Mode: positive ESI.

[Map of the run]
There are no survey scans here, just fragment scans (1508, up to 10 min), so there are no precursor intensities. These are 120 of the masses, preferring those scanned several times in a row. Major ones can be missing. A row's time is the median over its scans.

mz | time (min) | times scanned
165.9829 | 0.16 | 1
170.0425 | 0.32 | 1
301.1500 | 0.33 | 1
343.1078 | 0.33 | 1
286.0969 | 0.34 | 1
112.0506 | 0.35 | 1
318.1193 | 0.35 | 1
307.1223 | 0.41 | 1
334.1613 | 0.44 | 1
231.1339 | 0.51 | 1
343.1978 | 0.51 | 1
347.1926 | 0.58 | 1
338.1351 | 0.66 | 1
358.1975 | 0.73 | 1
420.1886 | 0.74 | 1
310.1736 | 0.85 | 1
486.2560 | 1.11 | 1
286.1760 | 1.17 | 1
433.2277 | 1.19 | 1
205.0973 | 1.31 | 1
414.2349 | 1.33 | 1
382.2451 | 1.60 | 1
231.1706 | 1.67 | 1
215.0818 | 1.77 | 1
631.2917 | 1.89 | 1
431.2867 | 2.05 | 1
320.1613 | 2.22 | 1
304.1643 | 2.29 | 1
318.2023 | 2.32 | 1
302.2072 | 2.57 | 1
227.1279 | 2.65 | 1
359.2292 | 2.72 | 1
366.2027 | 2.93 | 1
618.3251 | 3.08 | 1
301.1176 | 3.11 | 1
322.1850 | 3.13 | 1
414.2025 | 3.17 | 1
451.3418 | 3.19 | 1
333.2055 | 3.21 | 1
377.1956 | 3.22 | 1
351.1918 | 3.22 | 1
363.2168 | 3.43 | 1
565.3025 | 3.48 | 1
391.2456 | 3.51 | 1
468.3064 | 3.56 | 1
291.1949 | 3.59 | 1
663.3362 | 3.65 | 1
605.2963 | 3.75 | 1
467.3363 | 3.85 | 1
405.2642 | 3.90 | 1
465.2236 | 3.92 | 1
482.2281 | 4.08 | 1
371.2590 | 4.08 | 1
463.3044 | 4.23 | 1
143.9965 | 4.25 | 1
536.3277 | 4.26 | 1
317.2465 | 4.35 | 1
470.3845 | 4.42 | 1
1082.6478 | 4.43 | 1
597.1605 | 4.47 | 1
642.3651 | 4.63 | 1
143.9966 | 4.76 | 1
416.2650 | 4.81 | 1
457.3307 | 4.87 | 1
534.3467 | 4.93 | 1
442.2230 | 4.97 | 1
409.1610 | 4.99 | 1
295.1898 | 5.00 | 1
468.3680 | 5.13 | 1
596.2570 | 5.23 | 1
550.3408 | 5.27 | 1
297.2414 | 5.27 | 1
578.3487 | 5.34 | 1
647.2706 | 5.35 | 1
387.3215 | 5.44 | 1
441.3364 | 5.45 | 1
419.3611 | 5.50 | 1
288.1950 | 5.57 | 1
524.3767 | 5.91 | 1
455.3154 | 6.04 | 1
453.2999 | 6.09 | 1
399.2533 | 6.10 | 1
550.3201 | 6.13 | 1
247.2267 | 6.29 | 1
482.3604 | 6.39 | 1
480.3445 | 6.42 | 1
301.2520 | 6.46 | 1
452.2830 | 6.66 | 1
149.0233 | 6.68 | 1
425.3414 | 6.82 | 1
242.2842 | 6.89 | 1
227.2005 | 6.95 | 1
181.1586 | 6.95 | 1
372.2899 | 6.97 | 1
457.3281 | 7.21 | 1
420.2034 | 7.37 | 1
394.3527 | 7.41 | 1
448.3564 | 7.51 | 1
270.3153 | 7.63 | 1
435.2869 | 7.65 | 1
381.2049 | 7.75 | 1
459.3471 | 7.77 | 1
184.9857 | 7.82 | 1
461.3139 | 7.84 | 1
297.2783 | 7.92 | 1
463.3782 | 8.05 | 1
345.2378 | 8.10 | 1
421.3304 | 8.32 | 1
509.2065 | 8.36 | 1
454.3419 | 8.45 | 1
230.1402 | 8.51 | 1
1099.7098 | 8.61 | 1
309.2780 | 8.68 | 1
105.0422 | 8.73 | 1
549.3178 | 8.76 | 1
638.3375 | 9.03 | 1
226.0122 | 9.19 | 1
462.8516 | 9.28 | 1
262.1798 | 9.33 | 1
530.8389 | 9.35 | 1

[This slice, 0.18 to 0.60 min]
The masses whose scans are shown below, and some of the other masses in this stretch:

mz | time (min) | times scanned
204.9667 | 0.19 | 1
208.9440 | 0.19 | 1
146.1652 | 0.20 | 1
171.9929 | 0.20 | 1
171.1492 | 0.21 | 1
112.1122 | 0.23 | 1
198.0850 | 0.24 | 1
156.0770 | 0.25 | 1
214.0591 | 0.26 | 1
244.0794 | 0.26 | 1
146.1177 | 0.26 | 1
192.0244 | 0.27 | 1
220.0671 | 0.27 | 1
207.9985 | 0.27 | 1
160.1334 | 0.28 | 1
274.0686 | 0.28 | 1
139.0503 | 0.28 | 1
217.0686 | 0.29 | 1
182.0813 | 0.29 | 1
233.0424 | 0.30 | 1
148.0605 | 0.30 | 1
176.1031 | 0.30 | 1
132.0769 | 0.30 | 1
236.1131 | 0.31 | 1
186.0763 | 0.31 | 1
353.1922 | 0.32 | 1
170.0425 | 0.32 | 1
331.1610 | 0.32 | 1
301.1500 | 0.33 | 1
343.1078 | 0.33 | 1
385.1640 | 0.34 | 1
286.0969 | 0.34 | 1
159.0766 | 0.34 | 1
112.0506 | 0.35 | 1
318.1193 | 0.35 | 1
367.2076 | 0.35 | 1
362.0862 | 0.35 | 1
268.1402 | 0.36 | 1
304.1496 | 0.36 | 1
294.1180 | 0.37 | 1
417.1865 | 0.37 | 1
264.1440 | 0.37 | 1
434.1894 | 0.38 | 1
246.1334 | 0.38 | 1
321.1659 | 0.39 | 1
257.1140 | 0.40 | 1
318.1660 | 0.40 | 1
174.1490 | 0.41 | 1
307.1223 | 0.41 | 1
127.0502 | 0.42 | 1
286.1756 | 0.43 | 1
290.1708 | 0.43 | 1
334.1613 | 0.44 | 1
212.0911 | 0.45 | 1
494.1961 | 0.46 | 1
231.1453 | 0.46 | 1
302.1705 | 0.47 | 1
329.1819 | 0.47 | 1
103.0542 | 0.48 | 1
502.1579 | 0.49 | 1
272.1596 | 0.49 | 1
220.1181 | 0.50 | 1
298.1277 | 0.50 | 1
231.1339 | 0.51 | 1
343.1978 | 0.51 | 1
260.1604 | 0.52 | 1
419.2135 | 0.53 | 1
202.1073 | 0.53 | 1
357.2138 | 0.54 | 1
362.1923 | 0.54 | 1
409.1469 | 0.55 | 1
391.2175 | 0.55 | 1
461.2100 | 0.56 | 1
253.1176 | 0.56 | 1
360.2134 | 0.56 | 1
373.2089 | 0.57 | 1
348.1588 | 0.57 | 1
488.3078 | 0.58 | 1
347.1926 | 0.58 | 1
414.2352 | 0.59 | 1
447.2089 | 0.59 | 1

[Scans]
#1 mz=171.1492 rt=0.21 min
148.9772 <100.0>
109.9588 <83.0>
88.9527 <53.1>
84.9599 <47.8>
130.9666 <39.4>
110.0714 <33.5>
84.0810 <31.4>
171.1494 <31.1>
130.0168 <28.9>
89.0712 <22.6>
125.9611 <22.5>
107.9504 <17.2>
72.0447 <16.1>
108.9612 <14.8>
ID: Composition C9H19N2O+; not identified further. A better scan would help confirm this. Much of the strong signal is not assigned to this ion.

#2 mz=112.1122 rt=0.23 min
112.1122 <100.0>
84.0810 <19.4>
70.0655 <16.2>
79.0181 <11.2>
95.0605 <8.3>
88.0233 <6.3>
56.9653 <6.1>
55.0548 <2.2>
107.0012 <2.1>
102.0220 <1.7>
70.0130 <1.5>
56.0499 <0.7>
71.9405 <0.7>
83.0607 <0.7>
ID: Composition C7H14N+; not identified further. May be an in-source fragment. (p = 0.98)

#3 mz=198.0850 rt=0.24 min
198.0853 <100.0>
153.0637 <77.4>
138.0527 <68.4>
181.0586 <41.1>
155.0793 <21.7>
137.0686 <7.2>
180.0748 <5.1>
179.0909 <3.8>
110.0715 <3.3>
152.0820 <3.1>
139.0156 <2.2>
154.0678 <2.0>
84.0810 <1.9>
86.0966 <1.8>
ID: [M+Na]+ of Citrulline (C6H13N3O3); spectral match. NC(=O)NCCCC(N)C(=O)O

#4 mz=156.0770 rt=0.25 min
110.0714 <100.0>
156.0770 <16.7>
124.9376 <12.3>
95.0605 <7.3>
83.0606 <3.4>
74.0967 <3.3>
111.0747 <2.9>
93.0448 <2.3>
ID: Neutral losses: CH2O2 to 110.0714. [M+H]+ of C6H9N3O2, probably histidine, NC(Cc1c[nH]cn1)C(=O)O. (p = 0.83).
Possible structures for C6H9N3O2 [M+H]+ (probability): histidine, NC(Cc1c[nH]cn1)C(=O)O, p=83% | something else, p=17%

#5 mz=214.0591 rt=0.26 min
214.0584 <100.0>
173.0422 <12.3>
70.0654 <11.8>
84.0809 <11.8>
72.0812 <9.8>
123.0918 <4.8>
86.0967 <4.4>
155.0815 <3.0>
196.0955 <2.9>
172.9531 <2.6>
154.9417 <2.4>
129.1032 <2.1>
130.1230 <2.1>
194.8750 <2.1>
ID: Comes out with scan 3, and together they fit one molecule, C6H13N3O3, as [M+Na]+ there and [M+K]+ here. The ion is then C6H13KN3O3+.
Possible structures for C6H13N3O3 [M+K]+ (probability): Citrulline, NC(=O)NCCCC(N)C(=O)O, p=18% | something else, p=82%

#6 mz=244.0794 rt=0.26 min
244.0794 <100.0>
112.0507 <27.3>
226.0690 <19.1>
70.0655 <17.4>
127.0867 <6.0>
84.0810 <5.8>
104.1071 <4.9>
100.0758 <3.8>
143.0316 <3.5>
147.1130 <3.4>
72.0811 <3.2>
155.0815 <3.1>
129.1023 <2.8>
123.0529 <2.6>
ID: Neutral losses: H2O to 226.0690. Likely formula C8H15NO6 ([M+Na]+, ion C8H15NNaO6+). (p = 0.95). Class: Organooxygen compounds.
Possible structures for C8H15NO6 [M+Na]+ (probability): N-acetylglucosamine, CC(=O)NC1C(O)OC(CO)C(O)C1O, p=47% | N-Acetyl-D-Mannosamine, CC(=O)NC(C=O)C(O)C(O)C(O)CO, p=7% | CN(C=O)C1C(O)OC(CO)C(O)C1O, p=7% | something else, p=39%

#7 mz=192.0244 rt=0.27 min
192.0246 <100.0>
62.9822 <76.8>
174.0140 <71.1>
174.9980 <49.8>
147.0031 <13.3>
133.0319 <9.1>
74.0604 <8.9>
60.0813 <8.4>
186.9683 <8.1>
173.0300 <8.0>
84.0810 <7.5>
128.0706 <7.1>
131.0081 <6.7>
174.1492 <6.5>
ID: Neutral losses: NH3 to 174.9980, H2O to 174.0140, CH3NO to 147.0031, C5H7NO3 to 62.9822.

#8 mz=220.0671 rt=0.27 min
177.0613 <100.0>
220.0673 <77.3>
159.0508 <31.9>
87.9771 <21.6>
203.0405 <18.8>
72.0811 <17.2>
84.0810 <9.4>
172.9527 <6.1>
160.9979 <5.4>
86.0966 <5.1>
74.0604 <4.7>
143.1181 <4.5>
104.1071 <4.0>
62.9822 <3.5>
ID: Appears at about the same time as scan 3, and the two masses fit one molecule, C6H13N3O3, as [M+Na]+ there and [M+2Na-H]+ here. Without that clue: Neutral losses: NH3 to 203.0405, HNCO to 177.0613.

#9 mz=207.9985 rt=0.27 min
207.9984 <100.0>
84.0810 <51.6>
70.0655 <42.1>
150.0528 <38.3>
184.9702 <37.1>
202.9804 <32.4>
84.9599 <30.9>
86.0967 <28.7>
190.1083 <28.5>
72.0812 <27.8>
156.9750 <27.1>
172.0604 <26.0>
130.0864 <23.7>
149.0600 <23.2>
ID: Best ion formula, uncertain: C5H8KNNaO4+. This ion alone may not settle the call. Much of the strong signal is not assigned to this ion.

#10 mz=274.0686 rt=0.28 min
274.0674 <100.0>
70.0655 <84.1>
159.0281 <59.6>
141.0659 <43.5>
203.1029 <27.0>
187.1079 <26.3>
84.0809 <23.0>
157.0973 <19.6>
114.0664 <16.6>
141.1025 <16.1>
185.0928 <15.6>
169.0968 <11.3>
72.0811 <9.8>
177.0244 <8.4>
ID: Composition C9H17KNO6+; not identified further. This ion alone may not settle the call.

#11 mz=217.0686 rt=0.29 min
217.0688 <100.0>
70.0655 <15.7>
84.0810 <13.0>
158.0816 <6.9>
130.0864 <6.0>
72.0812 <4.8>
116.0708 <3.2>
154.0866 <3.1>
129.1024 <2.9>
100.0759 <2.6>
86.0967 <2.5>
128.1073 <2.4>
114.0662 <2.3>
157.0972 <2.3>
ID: By mass alone: 114.0662 C4H8N3O+, 70.0655 C4H8N+. Possible markers: 70.0655 (proline immonium).

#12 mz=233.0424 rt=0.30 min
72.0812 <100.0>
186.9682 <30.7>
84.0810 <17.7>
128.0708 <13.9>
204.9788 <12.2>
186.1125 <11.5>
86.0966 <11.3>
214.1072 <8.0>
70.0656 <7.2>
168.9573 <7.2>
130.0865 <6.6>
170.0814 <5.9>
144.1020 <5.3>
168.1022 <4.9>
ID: By mass alone: 128.0708 C6H10NO2+, 84.0810 C5H10N+, 72.0812 C4H10N+, 70.0656 C4H8N+. Possible markers: 84.0810 (lysine or pipecolate immonium).

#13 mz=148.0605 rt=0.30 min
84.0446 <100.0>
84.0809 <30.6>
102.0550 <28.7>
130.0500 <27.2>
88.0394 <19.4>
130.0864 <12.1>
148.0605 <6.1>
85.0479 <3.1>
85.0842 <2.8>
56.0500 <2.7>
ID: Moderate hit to glutamic acid, NC(CCC(=O)O)C(=O)O; C5H9NO4 as [M+H]+. The formula is firmer than the structure.

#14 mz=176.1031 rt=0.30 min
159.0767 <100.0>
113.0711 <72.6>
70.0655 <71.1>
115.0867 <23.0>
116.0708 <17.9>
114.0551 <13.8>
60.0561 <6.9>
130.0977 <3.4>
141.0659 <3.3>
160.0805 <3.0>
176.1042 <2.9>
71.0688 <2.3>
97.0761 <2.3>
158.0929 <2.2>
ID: Elutes with scan 3, and the two masses fit one molecule, C6H13N3O3, as [M+Na]+ there and [M+H]+ here. Level 2: Citrulline | C6H13N3O3 | [M+H]+ | NC(=O)NCCCC(N)C(=O)O

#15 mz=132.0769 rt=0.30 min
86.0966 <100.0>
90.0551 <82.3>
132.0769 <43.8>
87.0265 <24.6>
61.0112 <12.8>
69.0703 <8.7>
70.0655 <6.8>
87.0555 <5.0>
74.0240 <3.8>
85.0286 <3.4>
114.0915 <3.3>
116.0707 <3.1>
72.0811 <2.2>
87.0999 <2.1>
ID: Composition C4H10N3O2+; not identified further. Much of the strong signal is not assigned to this ion.

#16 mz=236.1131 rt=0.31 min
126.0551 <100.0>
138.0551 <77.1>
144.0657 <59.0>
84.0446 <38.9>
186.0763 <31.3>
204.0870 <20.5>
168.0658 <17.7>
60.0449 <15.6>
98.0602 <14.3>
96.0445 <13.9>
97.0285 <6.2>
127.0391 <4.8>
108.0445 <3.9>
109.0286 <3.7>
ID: Neutral losses: CH4O to 204.0870. Likely Methyl 2-acetamido-2-deoxy-glucopyranoside, COC1OC(CO)C(O)C(O)C1NC(C)=O or a close isomer (C9H17NO6, [M+H]+). (p = 0.84).
Possible structures for C9H17NO6 [M+H]+ (probability): Methyl 2-acetamido-2-deoxy-glucopyranoside, COC1OC(CO)C(O)C(O)C1NC(C)=O, p=30% | COC1OC(CO)C(O)C(NC(C)=O)C1O, p=4% | COC1OC(C(O)CO)C(O)C1NC(C)=O, p=3% | something else, p=63%

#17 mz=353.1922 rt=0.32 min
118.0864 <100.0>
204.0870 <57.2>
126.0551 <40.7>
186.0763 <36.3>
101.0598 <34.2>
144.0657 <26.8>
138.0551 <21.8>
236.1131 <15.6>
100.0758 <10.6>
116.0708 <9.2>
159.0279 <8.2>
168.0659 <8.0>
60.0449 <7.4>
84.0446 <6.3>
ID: By mass alone: 144.0657 C6H10NO3+, 138.0551 C7H8NO2+, 126.0551 C6H8NO2+, 118.0864 C5H12NO2+, 101.0598 C5H9O2+. Tentative formulas, best first: C14H29N2O8+ 0.55.

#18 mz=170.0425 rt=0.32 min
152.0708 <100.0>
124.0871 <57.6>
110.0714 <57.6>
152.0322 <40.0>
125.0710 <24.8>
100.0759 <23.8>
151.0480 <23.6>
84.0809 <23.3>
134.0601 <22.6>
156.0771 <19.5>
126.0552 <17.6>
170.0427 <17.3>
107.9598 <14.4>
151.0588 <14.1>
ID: Elutes with scan 13, and the two masses fit one molecule, C5H9NO4, as [M+H]+ there and [M+Na]+ here. The ion is then C5H9NNaO4+.

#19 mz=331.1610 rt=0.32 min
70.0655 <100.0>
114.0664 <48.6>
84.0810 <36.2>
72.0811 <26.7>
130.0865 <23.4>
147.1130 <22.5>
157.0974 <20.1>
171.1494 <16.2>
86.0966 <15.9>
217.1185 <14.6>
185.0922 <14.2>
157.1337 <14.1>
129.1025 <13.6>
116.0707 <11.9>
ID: Likely formula C13H22N4O6 ([M+H]+, ion C13H23N4O6+). (p = 0.79)

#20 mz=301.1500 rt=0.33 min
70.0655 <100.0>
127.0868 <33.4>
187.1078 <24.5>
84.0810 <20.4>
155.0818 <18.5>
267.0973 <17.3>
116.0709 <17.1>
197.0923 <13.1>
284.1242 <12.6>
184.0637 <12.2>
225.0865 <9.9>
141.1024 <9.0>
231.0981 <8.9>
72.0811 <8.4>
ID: Neutral losses: NH3 to 284.1242. Likely formula C12H20N4O5 ([M+H]+, ion C12H21N4O5+). A better scan would help confirm this. (p = 0.87)

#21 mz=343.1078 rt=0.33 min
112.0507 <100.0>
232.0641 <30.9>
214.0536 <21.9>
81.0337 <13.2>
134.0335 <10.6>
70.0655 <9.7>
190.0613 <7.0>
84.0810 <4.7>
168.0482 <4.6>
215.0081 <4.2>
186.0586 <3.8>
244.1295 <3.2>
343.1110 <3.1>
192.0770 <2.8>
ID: Likely formula C13H18N4O5S ([M+H]+, ion C13H19N4O5S+). (p = 0.84).
Possible structures for C13H18N4O5S [M+H]+ (probability): Nc1ccn(C2OC(CSCCC(N)C(=O)O)=CC2O)c(=O)n1, p=44% | something else, p=56%

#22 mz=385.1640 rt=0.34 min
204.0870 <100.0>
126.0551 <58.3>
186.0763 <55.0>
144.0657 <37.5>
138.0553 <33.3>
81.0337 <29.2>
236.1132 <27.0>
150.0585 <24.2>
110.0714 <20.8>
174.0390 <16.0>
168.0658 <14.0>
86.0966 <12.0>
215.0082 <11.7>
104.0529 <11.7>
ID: By mass alone: 168.0658 C8H10NO3+, 144.0657 C6H10NO3+, 138.0553 C7H8NO2+, 126.0551 C6H8NO2+, 81.0337 C5H5O+.

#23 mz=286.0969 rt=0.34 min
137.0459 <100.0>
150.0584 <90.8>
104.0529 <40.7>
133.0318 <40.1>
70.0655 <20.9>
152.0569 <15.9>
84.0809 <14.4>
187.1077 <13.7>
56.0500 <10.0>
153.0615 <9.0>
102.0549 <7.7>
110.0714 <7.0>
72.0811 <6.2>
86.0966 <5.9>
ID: By mass alone: 102.0549 C4H8NO2+, 84.0809 C5H10N+, 72.0811 C4H10N+, 70.0655 C4H8N+, 56.0500 C3H6N+. Possible markers: 70.0655 (proline immonium).

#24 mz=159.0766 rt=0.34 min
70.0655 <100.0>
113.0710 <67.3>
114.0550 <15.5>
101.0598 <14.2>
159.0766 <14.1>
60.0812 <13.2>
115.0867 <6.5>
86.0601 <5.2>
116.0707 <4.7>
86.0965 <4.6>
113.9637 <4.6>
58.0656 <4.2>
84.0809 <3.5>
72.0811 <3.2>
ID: Composition C6H11N2O3+; not identified further. (p = 1.00)

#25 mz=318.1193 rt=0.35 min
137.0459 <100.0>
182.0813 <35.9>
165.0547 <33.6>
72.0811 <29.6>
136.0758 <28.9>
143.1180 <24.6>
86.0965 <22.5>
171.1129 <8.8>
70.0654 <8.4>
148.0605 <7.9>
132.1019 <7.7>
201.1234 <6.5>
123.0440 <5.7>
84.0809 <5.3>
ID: By mass alone: 86.0965 C5H12N+, 84.0809 C5H10N+, 72.0811 C4H10N+, 70.0654 C4H8N+. Possible markers: 86.0965 (leucine or isoleucine immonium).

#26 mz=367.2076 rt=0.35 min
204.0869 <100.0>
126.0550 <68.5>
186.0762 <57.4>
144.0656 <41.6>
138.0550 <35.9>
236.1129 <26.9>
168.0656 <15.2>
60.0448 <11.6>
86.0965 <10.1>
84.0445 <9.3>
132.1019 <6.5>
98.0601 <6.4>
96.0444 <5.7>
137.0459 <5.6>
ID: By mass alone: 144.0656 C6H10NO3+, 86.0965 C5H12N+, 84.0445 C4H6NO+, 60.0448 C2H6NO+. Tentative formulas, best first: C15H31N2O8+ 0.29.

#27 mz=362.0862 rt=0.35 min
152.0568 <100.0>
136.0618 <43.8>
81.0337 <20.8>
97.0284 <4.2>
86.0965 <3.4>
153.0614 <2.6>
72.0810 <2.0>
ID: Best ion formula, uncertain: C11H17N5O7P+. (p = 0.57) Class: Purine nucleotides.

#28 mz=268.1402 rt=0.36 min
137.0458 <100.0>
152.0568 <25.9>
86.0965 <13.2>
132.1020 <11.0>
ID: Likely formula C11H17N5O3 ([M+H]+, ion C11H18N5O3+). (p = 0.88) Class: Carboxylic acids and derivatives.

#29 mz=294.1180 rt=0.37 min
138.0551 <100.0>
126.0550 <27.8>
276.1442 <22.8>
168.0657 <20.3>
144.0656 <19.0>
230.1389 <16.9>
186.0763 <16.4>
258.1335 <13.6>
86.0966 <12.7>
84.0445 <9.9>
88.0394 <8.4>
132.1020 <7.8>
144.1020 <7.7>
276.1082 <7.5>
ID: [M+H]+ of C11H19NO8; best candidate, uncertain: N-Acetylmuramic Acid, CC(=O)NC1C(O)OC(CO)C(O)C1OC(C)C(=O)O. (p = 0.62). Class: Organooxygen compounds.
Possible structures for C11H19NO8 [M+H]+ (probability): N-Acetylmuramic Acid, CC(=O)NC1C(O)OC(CO)C(O)C1OC(C)C(=O)O, p=69% | something else, p=31%

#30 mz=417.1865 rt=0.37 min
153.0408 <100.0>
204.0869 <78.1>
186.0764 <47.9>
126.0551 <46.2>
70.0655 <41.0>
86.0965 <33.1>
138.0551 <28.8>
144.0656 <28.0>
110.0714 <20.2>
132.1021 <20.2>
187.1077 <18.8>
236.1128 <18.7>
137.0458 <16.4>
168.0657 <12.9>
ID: By mass alone: 144.0656 C6H10NO3+, 138.0551 C7H8NO2+, 126.0551 C6H8NO2+, 86.0965 C5H12N+, 70.0655 C4H8N+. Possible markers: 86.0965 (leucine or isoleucine immonium), 70.0655 (proline immonium).

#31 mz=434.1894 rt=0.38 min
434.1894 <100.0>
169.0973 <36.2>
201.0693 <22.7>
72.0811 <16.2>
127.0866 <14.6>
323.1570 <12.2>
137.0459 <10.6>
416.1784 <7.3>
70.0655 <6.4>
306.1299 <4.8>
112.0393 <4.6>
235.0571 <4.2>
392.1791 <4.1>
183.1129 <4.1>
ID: Neutral losses: H2O to 416.1784, C2H2O to 392.1791. Likely formula C17H31N5O4S2 ([M+H]+, ion C17H32N5O4S2+). (p = 0.87) Class: Carboxylic acids and derivatives.

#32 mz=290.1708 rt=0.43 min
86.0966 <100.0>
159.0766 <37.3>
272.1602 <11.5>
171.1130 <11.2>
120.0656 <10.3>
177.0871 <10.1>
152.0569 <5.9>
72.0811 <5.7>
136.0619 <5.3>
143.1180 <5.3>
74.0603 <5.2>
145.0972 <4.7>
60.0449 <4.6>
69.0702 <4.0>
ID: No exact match. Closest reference: Leu-Glu, CC(C)CC(N)C(=O)NC(CCC(=O)O)C(=O)O ([M+H]+ 261.1445), shifted by +29.0265 (+CH3N). 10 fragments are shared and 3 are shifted. So [M+H]+ of C12H23N3O5. The formula is firmer than the structure.

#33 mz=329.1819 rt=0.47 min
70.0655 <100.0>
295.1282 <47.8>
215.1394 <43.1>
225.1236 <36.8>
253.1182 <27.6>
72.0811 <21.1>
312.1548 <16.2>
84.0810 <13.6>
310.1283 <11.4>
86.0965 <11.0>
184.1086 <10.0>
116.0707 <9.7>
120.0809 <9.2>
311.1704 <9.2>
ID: Neutral losses: NH3 to 312.1548. Tentatively Asn-Pro-Val, CC(C)C(NC(=O)C1CCCN1C(=O)C(N)CC(N)=O)C(=O)O or a related isomer (C14H24N4O5, [M+H]+). (p = 0.69)

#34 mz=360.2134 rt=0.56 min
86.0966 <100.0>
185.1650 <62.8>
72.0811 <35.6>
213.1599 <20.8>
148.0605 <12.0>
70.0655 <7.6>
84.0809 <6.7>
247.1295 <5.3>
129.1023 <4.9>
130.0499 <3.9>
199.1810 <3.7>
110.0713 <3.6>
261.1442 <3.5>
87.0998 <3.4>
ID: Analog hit: Leu-Glu | CC(C)CC(N)C(=O)NC(CCC(=O)O)C(=O)O | [M+H]+ | delta +99.0684 | +C5H9NO. 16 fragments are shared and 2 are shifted. Formula C16H29N3O6, [M+H]+. The formula is firmer than the structure.

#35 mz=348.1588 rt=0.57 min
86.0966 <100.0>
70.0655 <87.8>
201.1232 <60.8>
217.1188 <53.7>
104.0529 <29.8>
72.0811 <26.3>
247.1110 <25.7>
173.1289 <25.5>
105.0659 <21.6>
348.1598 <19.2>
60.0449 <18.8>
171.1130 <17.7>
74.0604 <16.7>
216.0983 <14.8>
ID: Tentatively Met-Pro-Thr, CSCCC(N)C(=O)N1CCCC1C(=O)NC(C(=O)O)C(C)O or a related isomer (C14H25N3O5S, [M+H]+). (p = 0.51).
Possible structures for C14H25N3O5S [M+H]+ (probability): Met-Pro-Thr, CSCCC(N)C(=O)N1CCCC1C(=O)NC(C(=O)O)C(C)O, p=41% | something else, p=59%

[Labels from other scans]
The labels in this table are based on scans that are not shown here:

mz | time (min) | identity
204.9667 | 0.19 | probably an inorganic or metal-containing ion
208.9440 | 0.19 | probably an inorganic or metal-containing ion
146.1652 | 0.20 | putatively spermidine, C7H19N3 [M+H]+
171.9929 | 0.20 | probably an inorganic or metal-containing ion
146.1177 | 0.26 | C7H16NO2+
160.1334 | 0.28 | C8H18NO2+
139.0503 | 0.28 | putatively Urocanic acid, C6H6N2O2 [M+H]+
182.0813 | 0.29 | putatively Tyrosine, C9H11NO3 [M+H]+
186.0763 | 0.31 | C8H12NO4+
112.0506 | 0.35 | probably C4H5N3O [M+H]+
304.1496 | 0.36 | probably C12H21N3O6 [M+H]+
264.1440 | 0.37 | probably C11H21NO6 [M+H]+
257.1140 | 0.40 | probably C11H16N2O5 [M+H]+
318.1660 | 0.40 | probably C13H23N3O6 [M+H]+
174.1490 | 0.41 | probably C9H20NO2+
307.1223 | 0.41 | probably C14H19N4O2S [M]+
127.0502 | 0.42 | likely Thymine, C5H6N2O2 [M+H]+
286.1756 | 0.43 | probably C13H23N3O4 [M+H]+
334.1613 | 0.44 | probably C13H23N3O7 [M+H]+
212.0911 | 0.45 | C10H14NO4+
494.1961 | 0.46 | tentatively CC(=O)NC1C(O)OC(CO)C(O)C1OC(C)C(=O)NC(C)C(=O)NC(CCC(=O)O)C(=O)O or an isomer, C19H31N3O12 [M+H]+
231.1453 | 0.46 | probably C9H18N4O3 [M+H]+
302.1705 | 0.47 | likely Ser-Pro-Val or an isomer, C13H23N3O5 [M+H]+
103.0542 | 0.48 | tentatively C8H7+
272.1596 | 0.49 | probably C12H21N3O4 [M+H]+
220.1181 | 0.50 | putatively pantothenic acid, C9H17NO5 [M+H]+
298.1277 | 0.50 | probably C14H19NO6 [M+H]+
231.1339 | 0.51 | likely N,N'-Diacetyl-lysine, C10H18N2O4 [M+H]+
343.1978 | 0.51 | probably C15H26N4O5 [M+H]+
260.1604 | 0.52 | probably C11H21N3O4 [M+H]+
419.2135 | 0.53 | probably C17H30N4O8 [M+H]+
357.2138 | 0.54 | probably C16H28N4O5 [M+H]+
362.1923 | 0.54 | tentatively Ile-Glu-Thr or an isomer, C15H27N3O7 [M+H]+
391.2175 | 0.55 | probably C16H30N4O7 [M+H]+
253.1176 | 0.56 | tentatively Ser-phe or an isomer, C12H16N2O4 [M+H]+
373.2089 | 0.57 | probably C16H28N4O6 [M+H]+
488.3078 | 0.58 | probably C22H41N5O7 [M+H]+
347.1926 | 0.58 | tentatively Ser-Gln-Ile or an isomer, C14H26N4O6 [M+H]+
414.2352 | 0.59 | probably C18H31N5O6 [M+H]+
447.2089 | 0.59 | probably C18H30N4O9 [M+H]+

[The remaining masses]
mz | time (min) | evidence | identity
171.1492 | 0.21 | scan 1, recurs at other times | probably C9H19N2O+ (the spectrum may be mixed) (perhaps background, or a peak's tail)
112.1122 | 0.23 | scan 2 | C7H14N+
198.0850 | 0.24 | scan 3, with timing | probably [M+Na]+ of the molecule that gives 176.1031 (putatively Citrulline)
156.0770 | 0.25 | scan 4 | likely histidine, C6H9N3O2 [M+H]+
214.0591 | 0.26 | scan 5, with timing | probably [M+K]+ of the molecule that gives 176.1031 (putatively Citrulline)
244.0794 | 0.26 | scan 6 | probably C8H15NO6 [M+Na]+
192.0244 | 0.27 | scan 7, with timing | probably [M+2Na-H]+ of the molecule that gives 148.0605 (tentatively glutamic acid or an isomer)
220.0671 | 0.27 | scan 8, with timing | probably [M+2Na-H]+ of the molecule that gives 176.1031 (putatively Citrulline)
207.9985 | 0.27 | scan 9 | tentatively C5H8KNNaO4+ (the spectrum may be mixed)
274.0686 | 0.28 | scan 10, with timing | probably [M+K]+ of the molecule that gives 236.1131 (likely Methyl 2-acetamido-2-deoxy-glucopyranoside or an isomer)
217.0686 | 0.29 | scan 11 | unassigned
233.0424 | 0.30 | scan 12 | unassigned
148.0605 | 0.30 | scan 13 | tentatively glutamic acid or an isomer, C5H9NO4 [M+H]+
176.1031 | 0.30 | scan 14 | putatively Citrulline, C6H13N3O3 [M+H]+
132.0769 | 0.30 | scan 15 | probably C4H10N3O2+ (the spectrum may be mixed)
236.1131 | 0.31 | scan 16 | likely Methyl 2-acetamido-2-deoxy-glucopyranoside or an isomer, C9H17NO6 [M+H]+
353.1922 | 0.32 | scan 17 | unassigned
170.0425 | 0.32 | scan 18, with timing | probably [M+Na]+ of the molecule that gives 148.0605 (tentatively glutamic acid or an isomer)
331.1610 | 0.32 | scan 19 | probably C13H22N4O6 [M+H]+
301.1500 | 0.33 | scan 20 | probably C12H20N4O5 [M+H]+
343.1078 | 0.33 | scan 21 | probably C13H18N4O5S [M+H]+
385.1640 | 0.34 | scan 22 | unassigned
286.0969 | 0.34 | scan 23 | unassigned
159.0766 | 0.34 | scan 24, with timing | probably [M+H-NH3]+ of the molecule that gives 176.1031 (putatively Citrulline)
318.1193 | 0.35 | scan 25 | unassigned
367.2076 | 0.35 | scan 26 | unassigned
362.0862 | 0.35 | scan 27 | tentatively C11H17N5O7P+
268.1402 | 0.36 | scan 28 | probably C11H17N5O3 [M+H]+
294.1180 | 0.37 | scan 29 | tentatively N-Acetylmuramic Acid, C11H19NO8 [M+H]+
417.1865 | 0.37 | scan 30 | unassigned
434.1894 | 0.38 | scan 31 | probably C17H31N5O4S2 [M+H]+
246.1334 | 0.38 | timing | probably [M+H-H2O]+ of the molecule that gives 264.1440 (C11H21NO6)
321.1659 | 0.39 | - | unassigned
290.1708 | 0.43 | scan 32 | probably C12H23N3O5 [M+H]+
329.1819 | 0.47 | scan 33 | tentatively Asn-Pro-Val or an isomer, C14H24N4O5 [M+H]+
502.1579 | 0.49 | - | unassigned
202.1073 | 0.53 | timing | probably [M+H-H2O]+ of the molecule that gives 220.1181 (putatively pantothenic acid)
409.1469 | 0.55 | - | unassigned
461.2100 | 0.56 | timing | probably [2M+Na]+ of the molecule that gives 220.1181 (putatively pantothenic acid)
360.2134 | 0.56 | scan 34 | probably C16H29N3O6 [M+H]+
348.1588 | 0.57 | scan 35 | tentatively Met-Pro-Thr or an isomer, C14H25N3O5S [M+H]+

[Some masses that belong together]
- At 0.30 min, 3 masses probably come from one molecule, tentatively glutamic acid or an isomer (C5H9NO4): 148.0605 [M+H]+, 170.0425 [M+Na]+ and 192.0244 [M+2Na-H]+.
- At 0.30 min, 5 masses probably come from one molecule, putatively Citrulline (C6H13N3O3): 176.1031 [M+H]+, 198.0850 [M+Na]+, 214.0591 [M+K]+, 220.0671 [M+2Na-H]+ and 159.0766 [M+H-NH3]+.
- At 0.31 min, 2 masses probably come from one molecule, likely Methyl 2-acetamido-2-deoxy-glucopyranoside or an isomer (C9H17NO6): 236.1131 [M+H]+ and 274.0686 [M+K]+.
- At 0.37 min, 2 masses probably come from one molecule, C11H21NO6: 264.1440 [M+H]+ and 246.1334 [M+H-H2O]+.
- At 0.50 min, 3 masses probably come from one molecule, putatively pantothenic acid (C9H17NO5): 220.1181 [M+H]+, 202.1073 [M+H-H2O]+ and 461.2100 [2M+Na]+.